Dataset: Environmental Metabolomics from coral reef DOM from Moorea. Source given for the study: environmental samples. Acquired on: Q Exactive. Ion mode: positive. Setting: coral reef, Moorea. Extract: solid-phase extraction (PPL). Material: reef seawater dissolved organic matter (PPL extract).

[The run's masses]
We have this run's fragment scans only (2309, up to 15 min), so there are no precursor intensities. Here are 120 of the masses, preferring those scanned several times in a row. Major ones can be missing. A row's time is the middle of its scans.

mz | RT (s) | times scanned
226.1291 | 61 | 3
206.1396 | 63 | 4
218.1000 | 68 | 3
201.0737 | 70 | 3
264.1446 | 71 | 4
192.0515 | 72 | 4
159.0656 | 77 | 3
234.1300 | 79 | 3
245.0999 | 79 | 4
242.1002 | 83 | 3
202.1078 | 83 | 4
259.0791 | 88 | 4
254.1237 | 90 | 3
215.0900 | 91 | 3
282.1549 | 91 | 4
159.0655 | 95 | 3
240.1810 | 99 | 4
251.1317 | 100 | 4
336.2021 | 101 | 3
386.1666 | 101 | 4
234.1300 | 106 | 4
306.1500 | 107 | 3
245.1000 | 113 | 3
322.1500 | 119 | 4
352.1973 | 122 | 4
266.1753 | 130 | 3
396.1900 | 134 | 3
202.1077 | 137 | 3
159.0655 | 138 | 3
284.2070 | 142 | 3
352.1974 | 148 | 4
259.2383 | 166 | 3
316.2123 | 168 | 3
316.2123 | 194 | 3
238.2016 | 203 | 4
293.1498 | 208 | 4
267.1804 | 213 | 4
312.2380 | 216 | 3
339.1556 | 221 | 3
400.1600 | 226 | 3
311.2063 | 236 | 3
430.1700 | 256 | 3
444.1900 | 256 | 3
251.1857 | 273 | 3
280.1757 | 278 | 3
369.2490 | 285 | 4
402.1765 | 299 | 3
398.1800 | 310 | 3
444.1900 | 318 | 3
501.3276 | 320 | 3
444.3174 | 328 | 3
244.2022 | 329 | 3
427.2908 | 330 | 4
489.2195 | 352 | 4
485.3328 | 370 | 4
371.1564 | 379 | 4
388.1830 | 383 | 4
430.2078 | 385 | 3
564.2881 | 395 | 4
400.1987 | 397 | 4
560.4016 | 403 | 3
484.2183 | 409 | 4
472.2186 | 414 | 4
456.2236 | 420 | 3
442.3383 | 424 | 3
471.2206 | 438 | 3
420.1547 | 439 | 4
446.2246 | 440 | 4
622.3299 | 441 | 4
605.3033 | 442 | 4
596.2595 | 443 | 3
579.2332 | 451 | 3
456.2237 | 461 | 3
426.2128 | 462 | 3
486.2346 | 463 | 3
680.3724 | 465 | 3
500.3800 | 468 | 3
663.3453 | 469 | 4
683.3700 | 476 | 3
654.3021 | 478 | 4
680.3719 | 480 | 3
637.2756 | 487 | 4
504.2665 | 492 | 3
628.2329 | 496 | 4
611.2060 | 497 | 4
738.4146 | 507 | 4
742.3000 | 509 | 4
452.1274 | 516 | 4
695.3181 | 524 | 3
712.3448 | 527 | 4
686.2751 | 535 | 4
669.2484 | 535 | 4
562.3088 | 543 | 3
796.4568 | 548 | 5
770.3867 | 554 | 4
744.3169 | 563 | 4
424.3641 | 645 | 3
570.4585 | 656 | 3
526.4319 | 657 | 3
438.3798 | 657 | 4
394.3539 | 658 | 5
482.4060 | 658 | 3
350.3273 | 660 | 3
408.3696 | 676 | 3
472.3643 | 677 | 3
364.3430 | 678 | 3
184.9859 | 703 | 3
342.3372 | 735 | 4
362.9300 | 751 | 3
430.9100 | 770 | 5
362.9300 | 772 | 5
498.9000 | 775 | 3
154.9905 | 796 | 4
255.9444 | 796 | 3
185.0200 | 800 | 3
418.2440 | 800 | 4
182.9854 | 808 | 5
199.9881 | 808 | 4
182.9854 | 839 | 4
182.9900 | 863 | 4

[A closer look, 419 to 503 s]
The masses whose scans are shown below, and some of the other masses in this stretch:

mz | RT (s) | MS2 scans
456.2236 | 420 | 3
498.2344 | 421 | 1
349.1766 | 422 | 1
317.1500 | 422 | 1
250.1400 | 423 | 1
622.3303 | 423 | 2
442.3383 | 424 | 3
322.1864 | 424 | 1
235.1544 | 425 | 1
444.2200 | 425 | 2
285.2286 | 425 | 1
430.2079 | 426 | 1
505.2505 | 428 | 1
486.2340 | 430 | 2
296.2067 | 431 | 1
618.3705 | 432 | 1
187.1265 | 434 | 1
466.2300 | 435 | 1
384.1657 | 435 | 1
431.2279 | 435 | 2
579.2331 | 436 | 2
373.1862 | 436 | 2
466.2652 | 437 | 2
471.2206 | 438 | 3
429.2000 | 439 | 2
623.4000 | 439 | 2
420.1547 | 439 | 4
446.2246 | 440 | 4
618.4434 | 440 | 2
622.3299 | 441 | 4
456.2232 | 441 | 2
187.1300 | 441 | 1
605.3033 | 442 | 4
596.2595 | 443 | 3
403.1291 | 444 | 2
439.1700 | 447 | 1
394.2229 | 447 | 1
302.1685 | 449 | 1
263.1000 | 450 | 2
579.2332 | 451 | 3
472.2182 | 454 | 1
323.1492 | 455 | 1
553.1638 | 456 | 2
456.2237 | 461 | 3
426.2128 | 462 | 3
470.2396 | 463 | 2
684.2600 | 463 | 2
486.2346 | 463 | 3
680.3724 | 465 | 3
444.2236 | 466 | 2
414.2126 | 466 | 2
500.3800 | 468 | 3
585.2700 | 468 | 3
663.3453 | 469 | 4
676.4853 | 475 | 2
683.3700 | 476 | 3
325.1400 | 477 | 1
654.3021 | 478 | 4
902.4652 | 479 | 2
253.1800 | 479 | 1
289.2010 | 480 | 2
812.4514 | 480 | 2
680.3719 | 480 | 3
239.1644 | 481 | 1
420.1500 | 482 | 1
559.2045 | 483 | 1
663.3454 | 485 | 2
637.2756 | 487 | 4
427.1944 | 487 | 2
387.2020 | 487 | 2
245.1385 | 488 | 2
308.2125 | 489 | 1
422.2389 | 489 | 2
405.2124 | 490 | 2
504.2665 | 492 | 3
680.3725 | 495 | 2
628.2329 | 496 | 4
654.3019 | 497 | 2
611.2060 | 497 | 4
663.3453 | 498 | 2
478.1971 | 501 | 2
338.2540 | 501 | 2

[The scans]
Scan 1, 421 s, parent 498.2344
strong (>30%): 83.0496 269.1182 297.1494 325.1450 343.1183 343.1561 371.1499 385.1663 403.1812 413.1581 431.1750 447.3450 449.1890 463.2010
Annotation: Likely formula C24H32O10 ([M+NH4]+, ion C24H36NO10+).

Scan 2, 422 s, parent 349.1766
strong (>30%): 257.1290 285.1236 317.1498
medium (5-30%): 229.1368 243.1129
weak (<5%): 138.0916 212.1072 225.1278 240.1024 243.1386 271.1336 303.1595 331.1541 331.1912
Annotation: Likely formula C18H24N2O5 ([M+H]+, ion C18H25N2O5+). (p = 0.90).
Assigned peaks: m/z 212.1072 C14H14NO+; m/z 243.1129 C14H15N2O2+; m/z 257.1290 C15H17N2O2+; m/z 271.1336 C17H19O3+; m/z 285.1236 C16H17N2O3+; m/z 317.1498 C17H21N2O4+

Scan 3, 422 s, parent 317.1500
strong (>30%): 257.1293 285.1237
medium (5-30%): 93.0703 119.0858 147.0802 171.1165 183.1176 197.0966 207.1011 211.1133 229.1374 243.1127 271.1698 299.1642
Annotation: Likely formula C17H20N2O4 ([M+H]+, ion C17H21N2O4+). (p = 0.81).
Assigned peaks: m/z 93.0703 C7H9+; m/z 119.0858 C9H11+; m/z 147.0802 C10H11O+; m/z 171.1165 C13H15+; m/z 183.1176 C14H15+; m/z 197.0966 C14H13O+; m/z 207.1011 C12H15O3+; m/z 243.1127 C14H15N2O2+; m/z 257.1293 C15H17N2O2+; m/z 285.1237 C16H17N2O3+

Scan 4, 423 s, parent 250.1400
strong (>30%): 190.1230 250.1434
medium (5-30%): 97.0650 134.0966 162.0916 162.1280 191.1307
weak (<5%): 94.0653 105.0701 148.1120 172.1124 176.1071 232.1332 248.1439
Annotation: Fragments with one fitting formula: 97.0650 C6H9O+, 94.0653 C6H8N+.

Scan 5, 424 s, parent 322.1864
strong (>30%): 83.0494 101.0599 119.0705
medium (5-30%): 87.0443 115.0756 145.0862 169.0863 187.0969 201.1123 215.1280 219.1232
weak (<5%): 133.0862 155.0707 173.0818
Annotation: Likely formula C14H24O7 ([M+NH4]+, ion C14H28NO7+). (p = 0.96).
Assigned peaks: m/z 83.0494 C5H7O+; m/z 87.0443 C4H7O2+; m/z 101.0599 C5H9O2+; m/z 115.0756 C6H11O2+; m/z 119.0705 C5H11O3+; m/z 133.0862 C6H13O3+; m/z 145.0862 C7H13O3+; m/z 155.0707 C8H11O3+; m/z 169.0863 C9H13O3+; m/z 187.0969 C9H15O4+; m/z 201.1123 C10H17O4+; m/z 215.1280 C11H19O4+; m/z 219.1232 C10H19O5+

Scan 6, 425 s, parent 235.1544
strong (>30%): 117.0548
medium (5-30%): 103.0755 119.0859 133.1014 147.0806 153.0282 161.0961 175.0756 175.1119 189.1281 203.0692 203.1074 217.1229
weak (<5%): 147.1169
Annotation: Likely formula C11H22O5 ([M+H]+, ion C11H23O5+). (p = 0.97).
Assigned peaks: m/z 103.0755 C5H11O2+; m/z 117.0548 C5H9O3+; m/z 119.0859 C9H11+; m/z 133.1014 C10H13+; m/z 147.0806 C10H11O+

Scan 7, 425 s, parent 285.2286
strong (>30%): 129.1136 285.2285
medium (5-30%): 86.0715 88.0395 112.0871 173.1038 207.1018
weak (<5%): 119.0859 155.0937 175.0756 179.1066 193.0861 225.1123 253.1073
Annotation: Fragments with one fitting formula: 129.1136 C5H13N4+, 119.0859 C9H11+, 112.0871 C5H10N3+, 88.0395 C3H6NO2+, 86.0715 C3H8N3+. Tentative formulas, best first: C14H29N4O2+ 0.16.

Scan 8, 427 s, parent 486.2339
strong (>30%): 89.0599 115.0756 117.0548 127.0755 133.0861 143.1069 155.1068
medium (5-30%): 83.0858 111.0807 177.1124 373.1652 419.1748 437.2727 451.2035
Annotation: Likely formula C23H32O10 ([M+NH4]+, ion C23H36NO10+). (p = 0.84).
Assigned peaks: m/z 83.0858 C6H11+; m/z 89.0599 C4H9O2+; m/z 111.0807 C7H11O+; m/z 115.0756 C6H11O2+; m/z 117.0548 C5H9O3+; m/z 127.0755 C7H11O2+; m/z 133.0861 C6H13O3+; m/z 143.1069 C8H15O2+; m/z 155.1068 C9H15O2+; m/z 177.1124 C8H17O4+; m/z 373.1652 C21H25O6+

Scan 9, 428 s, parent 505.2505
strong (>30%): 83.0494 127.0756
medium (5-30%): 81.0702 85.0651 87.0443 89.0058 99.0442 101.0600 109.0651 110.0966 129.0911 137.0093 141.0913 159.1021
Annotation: Fragments with one fitting formula: 159.1021 C8H15O3+, 141.0913 C8H13O2+, 129.0911 C7H13O2+, 127.0756 C7H11O2+, 110.0966 C7H12N+, 109.0651 C7H9O+, 101.0600 C5H9O2+, 99.0442 C5H7O2+, 87.0443 C4H7O2+, 85.0651 C5H9O+, 83.0494 C5H7O+, 81.0702 C6H9+. Tentative formulas, best first: C21H37N4O10+ 0.42.

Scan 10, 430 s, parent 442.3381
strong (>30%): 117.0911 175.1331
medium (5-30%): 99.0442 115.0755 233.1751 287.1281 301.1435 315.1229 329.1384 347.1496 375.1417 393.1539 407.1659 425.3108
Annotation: Likely PPG (7), CC(O)COC(C)COC(C)COC(C)COC(C)COC(C)COC(C)CO or a close isomer (C21H44O8, [M+NH4]+). (p = 0.77).
Assigned peaks: m/z 99.0442 C5H7O2+; m/z 115.0755 C6H11O2+; m/z 117.0911 C6H13O2+; m/z 175.1331 C9H19O3+; m/z 233.1751 C12H25O4+; m/z 425.3108 C21H45O8+
Possible structures for C21H44O8 [M+NH4]+ (probability): 10% PPG (7), CC(O)COC(C)COC(C)COC(C)COC(C)COC(C)COC(C)CO; 90% none of these

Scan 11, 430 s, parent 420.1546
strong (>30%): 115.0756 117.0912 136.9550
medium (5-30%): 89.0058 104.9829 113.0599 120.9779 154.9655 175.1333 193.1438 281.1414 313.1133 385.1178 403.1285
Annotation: Likely formula C15H30O6S3 ([M+NH4]+, ion C15H34NO6S3+). (p = 0.75).
Assigned peaks: m/z 89.0058 C3H5OS+; m/z 113.0599 C6H9O2+; m/z 115.0756 C6H11O2+; m/z 117.0912 C6H13O2+; m/z 136.9550 C2HO5S+; m/z 154.9655 C2H3O6S+; m/z 175.1333 C9H19O3+; m/z 193.1438 C9H21O4+; m/z 281.1414 C12H25O5S+; m/z 313.1133 C12H25O5S2+; m/z 385.1178 C15H29O5S3+; m/z 403.1285 C15H31O6S3+

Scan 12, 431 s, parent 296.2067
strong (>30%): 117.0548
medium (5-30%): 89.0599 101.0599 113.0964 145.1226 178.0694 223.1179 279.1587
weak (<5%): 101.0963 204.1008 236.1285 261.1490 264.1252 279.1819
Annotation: [M+NH4]+ of C13H26O6; best candidate, uncertain: methyl 2-[2-[2-(2-butoxyethoxy)ethoxy]ethoxy]acetate, CCCCOCCOCCOCCOCC(=O)OC. (p = 0.63).
Assigned peaks: m/z 89.0599 C4H9O2+; m/z 101.0599 C5H9O2+; m/z 113.0964 C7H13O+; m/z 117.0548 C5H9O3+; m/z 145.1226 C8H17O2+; m/z 223.1179 C9H19O6+; m/z 279.1819 C13H27O6+
Possible structures for C13H26O6 [M+NH4]+ (probability): 63% methyl 2-[2-[2-(2-butoxyethoxy)ethoxy]ethoxy]acetate, CCCCOCCOCCOCCOCC(=O)OC; 37% none of these

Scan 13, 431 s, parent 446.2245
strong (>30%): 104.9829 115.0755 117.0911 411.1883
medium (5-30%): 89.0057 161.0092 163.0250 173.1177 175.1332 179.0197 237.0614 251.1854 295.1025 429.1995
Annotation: Tentative composition C18H40NO7S2+. This scan alone may not settle the call. (p = 0.77).
Assigned peaks: m/z 89.0057 C3H5OS+; m/z 115.0755 C6H11O2+; m/z 117.0911 C6H13O2+; m/z 163.0250 C6H11OS2+; m/z 173.1177 C9H17O3+; m/z 175.1332 C9H19O3+; m/z 237.0614 C9H17O3S2+; m/z 251.1854 C12H27O5+; m/z 411.1883 C18H35O6S2+; m/z 429.1995 C18H37O7S2+

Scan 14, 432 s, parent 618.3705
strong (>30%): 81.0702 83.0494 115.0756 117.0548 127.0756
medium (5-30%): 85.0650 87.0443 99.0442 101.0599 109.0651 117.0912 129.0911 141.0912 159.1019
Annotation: Tentative composition C27H56NO14+. (p = 0.79).
Assigned peaks: m/z 81.0702 C6H9+; m/z 83.0494 C5H7O+; m/z 85.0650 C5H9O+; m/z 87.0443 C4H7O2+; m/z 99.0442 C5H7O2+; m/z 101.0599 C5H9O2+; m/z 109.0651 C7H9O+; m/z 115.0756 C6H11O2+; m/z 117.0548 C5H9O3+; m/z 117.0912 C6H13O2+; m/z 127.0756 C7H11O2+; m/z 129.0911 C7H13O2+; m/z 141.0912 C8H13O2+; m/z 159.1019 C8H15O3+

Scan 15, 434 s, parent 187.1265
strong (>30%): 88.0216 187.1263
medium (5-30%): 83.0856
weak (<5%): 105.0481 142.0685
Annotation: [M+H]+ of C9H18N2S, probably 3-cyclohexyl-1,1-dimethylthiourea, CN(C)C(=S)NC1CCCCC1. (p = 0.76).
Assigned peaks: m/z 83.0856 C6H11+ (piece *C1CCCCC1); m/z 88.0216 C3H6NS+; m/z 142.0685 C7H12NS+; m/z 187.1263 C9H19N2S+ (precursor)
Possible structures for C9H18N2S [M+H]+ (probability): 76% 3-cyclohexyl-1,1-dimethylthiourea, CN(C)C(=S)NC1CCCCC1; 24% none of these

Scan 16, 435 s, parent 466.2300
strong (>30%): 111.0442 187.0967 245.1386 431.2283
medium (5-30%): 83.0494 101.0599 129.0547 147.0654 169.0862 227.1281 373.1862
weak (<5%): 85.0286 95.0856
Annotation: Tentative composition C20H36NO11+. (p = 0.68).
Assigned peaks: m/z 83.0494 C5H7O+; m/z 101.0599 C5H9O2+; m/z 111.0442 C6H7O2+; m/z 129.0547 C6H9O3+; m/z 147.0654 C6H11O4+; m/z 169.0862 C9H13O3+; m/z 187.0967 C9H15O4+; m/z 227.1281 C12H19O4+; m/z 245.1386 C12H21O5+; m/z 373.1862 C18H29O8+
Possible structures for C20H32O11 [M+NH4]+ (probability): 36% CC(O)CC(=O)OC(C)CC(=O)OC(C)CC(=O)OC(C)CC(=O)OC(C)CC(=O)O; 64% none of these

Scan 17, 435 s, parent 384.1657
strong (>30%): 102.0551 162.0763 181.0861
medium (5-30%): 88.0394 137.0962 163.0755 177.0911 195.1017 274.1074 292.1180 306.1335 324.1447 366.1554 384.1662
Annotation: Composition C18H26NO8+; not identified further. (p = 1.00). Likely class: Carboxylic acids and derivatives.
Assigned peaks: m/z 88.0394 C3H6NO2+; m/z 102.0551 C4H8NO2+; m/z 137.0962 C9H13O+; m/z 162.0763 C6H12NO4+; m/z 163.0755 C10H11O2+; m/z 177.0911 C11H13O2+; m/z 181.0861 C10H13O3+; m/z 195.1017 C11H15O3+; m/z 274.1074 C15H16NO4+; m/z 292.1180 C15H18NO5+; m/z 306.1335 C16H20NO5+; m/z 324.1447 C16H22NO6+; m/z 366.1554 C18H24NO7+; m/z 384.1662 C18H26NO8+ (precursor)

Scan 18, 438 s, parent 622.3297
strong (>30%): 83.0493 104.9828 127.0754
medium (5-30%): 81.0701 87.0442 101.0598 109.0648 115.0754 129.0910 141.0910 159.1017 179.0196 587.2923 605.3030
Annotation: Losses from the precursor: NH3 to 605.3030, H2O + NH3 to 587.2923. Fragments with one fitting formula: 159.1017 C8H15O3+, 141.0910 C8H13O2+, 129.0910 C7H13O2+, 127.0754 C7H11O2+, 115.0754 C6H11O2+, 109.0648 C7H9O+, 101.0598 C5H9O2+, 87.0442 C4H7O2+, 83.0493 C5H7O+, 81.0701 C6H9+.

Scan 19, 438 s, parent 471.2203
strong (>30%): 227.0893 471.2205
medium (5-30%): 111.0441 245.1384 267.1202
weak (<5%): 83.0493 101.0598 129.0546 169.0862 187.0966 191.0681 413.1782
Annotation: Likely formula C21H36O10 ([M+Na]+, ion C21H36NaO10+). (p = 0.99).
Assigned peaks: m/z 83.0493 C5H7O+; m/z 101.0598 C5H9O2+; m/z 111.0441 C6H7O2+; m/z 129.0546 C6H9O3+; m/z 169.0862 C9H13O3+; m/z 187.0966 C9H15O4+; m/z 191.0681 C9H12NaO3+; m/z 227.0893 C9H16NaO5+; m/z 245.1384 C12H21O5+; m/z 267.1202 C12H20NaO5+; m/z 413.1782 C18H30NaO9+; m/z 471.2205 C21H36NaO10+ (precursor)

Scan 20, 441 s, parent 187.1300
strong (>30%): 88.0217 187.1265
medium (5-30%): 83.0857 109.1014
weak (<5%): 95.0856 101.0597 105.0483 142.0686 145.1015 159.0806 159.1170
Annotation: No annotation.

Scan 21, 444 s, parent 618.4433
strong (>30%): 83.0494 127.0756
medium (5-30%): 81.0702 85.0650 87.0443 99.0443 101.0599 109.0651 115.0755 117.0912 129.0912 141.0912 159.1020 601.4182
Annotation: Likely formula C29H60O12 ([M+NH4]+, ion C29H64NO12+). (p = 0.95).
Assigned peaks: m/z 81.0702 C6H9+; m/z 83.0494 C5H7O+; m/z 85.0650 C5H9O+; m/z 87.0443 C4H7O2+; m/z 99.0443 C5H7O2+; m/z 101.0599 C5H9O2+; m/z 109.0651 C7H9O+; m/z 115.0755 C6H11O2+; m/z 117.0912 C6H13O2+; m/z 127.0756 C7H11O2+; m/z 129.0912 C7H13O2+; m/z 141.0912 C8H13O2+; m/z 159.1020 C8H15O3+; m/z 601.4182 C29H61O12+

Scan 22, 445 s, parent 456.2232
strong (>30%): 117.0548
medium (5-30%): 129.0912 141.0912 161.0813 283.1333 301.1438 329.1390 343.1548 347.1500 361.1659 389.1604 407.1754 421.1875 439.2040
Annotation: Likely formula C22H30O9 ([M+NH4]+, ion C22H34NO9+). (p = 0.98).
Assigned peaks: m/z 117.0548 C5H9O3+; m/z 129.0912 C7H13O2+; m/z 141.0912 C8H13O2+; m/z 161.0813 C7H13O4+; m/z 329.1390 C19H21O5+; m/z 343.1548 C20H23O5+; m/z 347.1500 C19H23O6+; m/z 361.1659 C20H25O6+; m/z 389.1604 C21H25O7+; m/z 421.1875 C22H29O8+

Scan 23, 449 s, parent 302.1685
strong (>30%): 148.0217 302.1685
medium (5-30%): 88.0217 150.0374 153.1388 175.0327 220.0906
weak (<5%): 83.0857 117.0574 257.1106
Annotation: Ion C17H24N3S+; neutral C17H23N3S, RDBE 8; structure open.
Assigned peaks: m/z 88.0217 C3H6NS+; m/z 148.0217 C8H6NS+; m/z 150.0374 C8H8NS+; m/z 153.1388 C9H17N2+; m/z 175.0327 C9H7N2S+; m/z 220.0906 C11H14N3S+; m/z 302.1685 C17H24N3S+ (precursor)

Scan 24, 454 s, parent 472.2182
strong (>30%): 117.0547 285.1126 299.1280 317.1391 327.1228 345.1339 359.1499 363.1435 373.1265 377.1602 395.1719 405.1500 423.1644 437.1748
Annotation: Likely formula C22H30O10 ([M+NH4]+, ion C22H34NO10+). (p = 0.91).
Assigned peaks: m/z 117.0547 C5H9O3+; m/z 327.1228 C19H19O5+; m/z 345.1339 C19H21O6+; m/z 359.1499 C20H23O6+; m/z 363.1435 C19H23O7+; m/z 377.1602 C20H25O7+; m/z 395.1719 C20H27O8+; m/z 423.1644 C21H27O9+

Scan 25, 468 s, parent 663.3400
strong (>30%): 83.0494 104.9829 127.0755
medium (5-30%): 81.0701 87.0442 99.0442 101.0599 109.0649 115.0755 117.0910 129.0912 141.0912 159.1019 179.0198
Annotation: Fragments with one fitting formula: 159.1019 C8H15O3+, 141.0912 C8H13O2+, 129.0912 C7H13O2+, 127.0755 C7H11O2+, 117.0910 C6H13O2+, 115.0755 C6H11O2+, 109.0649 C7H9O+, 101.0599 C5H9O2+, 99.0442 C5H7O2+, 87.0442 C4H7O2+, 83.0494 C5H7O+, 81.0701 C6H9+.

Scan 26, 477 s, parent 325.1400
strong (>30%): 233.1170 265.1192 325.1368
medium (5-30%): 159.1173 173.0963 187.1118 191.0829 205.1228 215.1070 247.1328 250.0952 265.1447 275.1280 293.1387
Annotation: Tentative composition C15H21N2O6+. The call may need more than this one scan. (p = 0.55).
Assigned peaks: m/z 159.1173 C12H15+; m/z 173.0963 C12H13O+; m/z 187.1118 C13H15O+; m/z 205.1228 C13H17O2+; m/z 215.1070 C14H15O2+; m/z 233.1170 C14H17O3+; m/z 250.0952 C12H14N2O4+•; m/z 265.1192 C13H17N2O4+; m/z 325.1368 C15H21N2O6+ (precursor)

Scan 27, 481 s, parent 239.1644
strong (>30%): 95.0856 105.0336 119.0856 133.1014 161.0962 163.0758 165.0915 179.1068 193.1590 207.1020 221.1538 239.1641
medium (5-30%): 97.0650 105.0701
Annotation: Likely formula C14H22O3 ([M+H]+, ion C14H23O3+). (p = 0.87).
Assigned peaks: m/z 95.0856 C7H11+; m/z 97.0650 C6H9O+; m/z 105.0336 C7H5O+; m/z 105.0701 C8H9+; m/z 119.0856 C9H11+; m/z 133.1014 C10H13+; m/z 161.0962 C11H13O+; m/z 165.0915 C10H13O2+; m/z 179.1068 C11H15O2+; m/z 193.1590 C13H21O+; m/z 221.1538 C14H21O2+; m/z 239.1641 C14H23O3+ (precursor)

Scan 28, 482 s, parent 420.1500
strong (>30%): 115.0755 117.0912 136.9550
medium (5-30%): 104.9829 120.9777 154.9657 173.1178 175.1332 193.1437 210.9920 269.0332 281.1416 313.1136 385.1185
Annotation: Fragments with one fitting formula: 173.1178 C9H17O3+, 117.0912 C6H13O2+, 115.0755 C6H11O2+.

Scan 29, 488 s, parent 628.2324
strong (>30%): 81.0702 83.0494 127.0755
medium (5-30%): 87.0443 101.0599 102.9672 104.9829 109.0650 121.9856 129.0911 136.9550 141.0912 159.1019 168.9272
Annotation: Fragments with one fitting formula: 159.1019 C8H15O3+, 141.0912 C8H13O2+, 129.0911 C7H13O2+, 127.0755 C7H11O2+, 109.0650 C7H9O+, 101.0599 C5H9O2+, 87.0443 C4H7O2+, 83.0494 C5H7O+, 81.0702 C6H9+.

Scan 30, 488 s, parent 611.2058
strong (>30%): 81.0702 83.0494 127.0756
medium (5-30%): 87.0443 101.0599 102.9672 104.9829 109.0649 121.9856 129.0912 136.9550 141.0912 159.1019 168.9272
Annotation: Fragments with one fitting formula: 159.1019 C8H15O3+, 141.0912 C8H13O2+, 129.0912 C7H13O2+, 127.0756 C7H11O2+, 109.0649 C7H9O+, 101.0599 C5H9O2+, 87.0443 C4H7O2+, 83.0494 C5H7O+, 81.0702 C6H9+.

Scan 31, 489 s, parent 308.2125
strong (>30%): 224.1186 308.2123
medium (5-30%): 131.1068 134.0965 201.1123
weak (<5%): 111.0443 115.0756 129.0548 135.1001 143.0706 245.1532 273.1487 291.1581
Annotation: Fragments with one fitting formula: 134.0965 C9H12N+.

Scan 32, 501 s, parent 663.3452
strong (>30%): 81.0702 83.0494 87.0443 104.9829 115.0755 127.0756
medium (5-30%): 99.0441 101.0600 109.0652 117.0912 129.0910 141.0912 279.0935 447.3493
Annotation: Fragments with one fitting formula: 141.0912 C8H13O2+, 129.0910 C7H13O2+, 127.0756 C7H11O2+, 117.0912 C6H13O2+, 115.0755 C6H11O2+, 109.0652 C7H9O+, 101.0600 C5H9O2+, 99.0441 C5H7O2+, 87.0443 C4H7O2+, 83.0494 C5H7O+, 81.0702 C6H9+.

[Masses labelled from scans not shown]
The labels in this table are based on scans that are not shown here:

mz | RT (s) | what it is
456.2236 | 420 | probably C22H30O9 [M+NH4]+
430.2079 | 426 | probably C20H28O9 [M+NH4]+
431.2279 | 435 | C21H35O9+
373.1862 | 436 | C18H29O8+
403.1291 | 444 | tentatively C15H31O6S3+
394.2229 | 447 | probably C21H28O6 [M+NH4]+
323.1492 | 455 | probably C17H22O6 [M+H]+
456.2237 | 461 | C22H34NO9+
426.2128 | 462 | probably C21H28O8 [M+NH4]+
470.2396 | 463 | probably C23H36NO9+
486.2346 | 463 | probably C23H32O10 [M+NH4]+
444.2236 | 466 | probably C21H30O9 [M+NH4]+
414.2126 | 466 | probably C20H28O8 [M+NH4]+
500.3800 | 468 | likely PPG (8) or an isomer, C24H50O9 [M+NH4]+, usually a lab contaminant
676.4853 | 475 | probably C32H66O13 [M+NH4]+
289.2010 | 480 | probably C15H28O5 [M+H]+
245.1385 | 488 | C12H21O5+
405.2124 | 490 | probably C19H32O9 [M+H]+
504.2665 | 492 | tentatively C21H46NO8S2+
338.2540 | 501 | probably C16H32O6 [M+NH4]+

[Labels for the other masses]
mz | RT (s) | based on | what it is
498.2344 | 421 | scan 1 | probably C24H32O10 [M+NH4]+
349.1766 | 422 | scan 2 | probably C18H24N2O5 [M+H]+
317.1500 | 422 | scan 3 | probably C17H20N2O4 [M+H]+
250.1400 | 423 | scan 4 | unknown
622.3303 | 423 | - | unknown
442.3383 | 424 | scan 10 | likely PPG (7) or an isomer, C21H44O8 [M+NH4]+, usually a lab contaminant
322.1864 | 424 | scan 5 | probably C14H24O7 [M+NH4]+
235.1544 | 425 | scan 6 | probably C11H22O5 [M+H]+
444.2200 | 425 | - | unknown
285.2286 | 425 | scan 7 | unknown
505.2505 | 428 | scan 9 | unknown
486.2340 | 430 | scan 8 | probably C23H32O10 [M+NH4]+
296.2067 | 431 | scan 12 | tentatively methyl 2-[2-[2-(2-butoxyethoxy)ethoxy]ethoxy]acetate, C13H26O6 [M+NH4]+, usually a lab contaminant
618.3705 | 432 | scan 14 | tentatively C27H56NO14+, in a PEG-type series, so probably a contaminant
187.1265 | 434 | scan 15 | likely 3-cyclohexyl-1,1-dimethylthiourea, C9H18N2S [M+H]+
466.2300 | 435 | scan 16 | tentatively C20H36NO11+
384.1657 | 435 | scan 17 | C18H26NO8+
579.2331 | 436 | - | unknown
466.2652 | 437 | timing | probably [M+NH4]+ of the molecule that gives 471.2206 (C21H36O10)
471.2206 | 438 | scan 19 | probably C21H36O10 [M+Na]+
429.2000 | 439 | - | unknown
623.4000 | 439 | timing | probably [M+Na]+ of the molecule that gives 618.4434 (C29H60O12)
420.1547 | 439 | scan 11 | probably C15H30O6S3 [M+NH4]+
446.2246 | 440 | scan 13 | tentatively C18H40NO7S2+
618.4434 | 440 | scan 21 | probably C29H60O12 [M+NH4]+
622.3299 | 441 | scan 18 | unknown
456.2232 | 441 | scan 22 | probably C22H30O9 [M+NH4]+
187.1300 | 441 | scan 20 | unknown
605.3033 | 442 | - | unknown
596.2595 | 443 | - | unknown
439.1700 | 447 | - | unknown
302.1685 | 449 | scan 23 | C17H24N3S+
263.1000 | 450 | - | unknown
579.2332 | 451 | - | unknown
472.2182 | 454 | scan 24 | probably C22H30O10 [M+NH4]+
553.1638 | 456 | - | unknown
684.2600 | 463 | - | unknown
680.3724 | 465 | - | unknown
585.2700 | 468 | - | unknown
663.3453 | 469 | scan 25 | unknown
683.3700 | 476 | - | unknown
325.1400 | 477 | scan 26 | tentatively C15H21N2O6+
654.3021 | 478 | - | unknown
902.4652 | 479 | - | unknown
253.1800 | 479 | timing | probably [M+H-2H2O]+ of the molecule that gives 289.2010 (C15H28O5)
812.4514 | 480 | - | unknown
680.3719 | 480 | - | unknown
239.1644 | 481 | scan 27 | probably C14H22O3 [M+H]+
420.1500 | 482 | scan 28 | unknown
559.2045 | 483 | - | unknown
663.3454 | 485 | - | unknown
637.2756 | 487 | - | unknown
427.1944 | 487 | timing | probably [M+Na]+ of the molecule that gives 405.2124 (C19H32O9)
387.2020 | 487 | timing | probably [M+H-H2O]+ of the molecule that gives 405.2124 (C19H32O9)
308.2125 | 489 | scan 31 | unknown
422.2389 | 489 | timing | probably [M+NH4]+ of the molecule that gives 405.2124 (C19H32O9)
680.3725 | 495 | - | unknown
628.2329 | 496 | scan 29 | unknown
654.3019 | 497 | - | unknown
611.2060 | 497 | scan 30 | unknown
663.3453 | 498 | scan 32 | unknown
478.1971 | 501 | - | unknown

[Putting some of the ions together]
- At 438 s, 2 masses probably come from one molecule, C21H36O10: 471.2206 [M+Na]+ and 466.2652 [M+NH4]+.
- At 440 s, 2 masses probably come from one molecule, C29H60O12: 618.4434 [M+NH4]+ and 623.4000 [M+Na]+.
- At 480 s, 2 masses probably come from one molecule, C15H28O5: 289.2010 [M+H]+ and 253.1800 [M+H-2H2O]+.
- At 490 s, 4 masses probably come from one molecule, C19H32O9: 405.2124 [M+H]+, 427.1944 [M+Na]+, 422.2389 [M+NH4]+ and 387.2020 [M+H-H2O]+.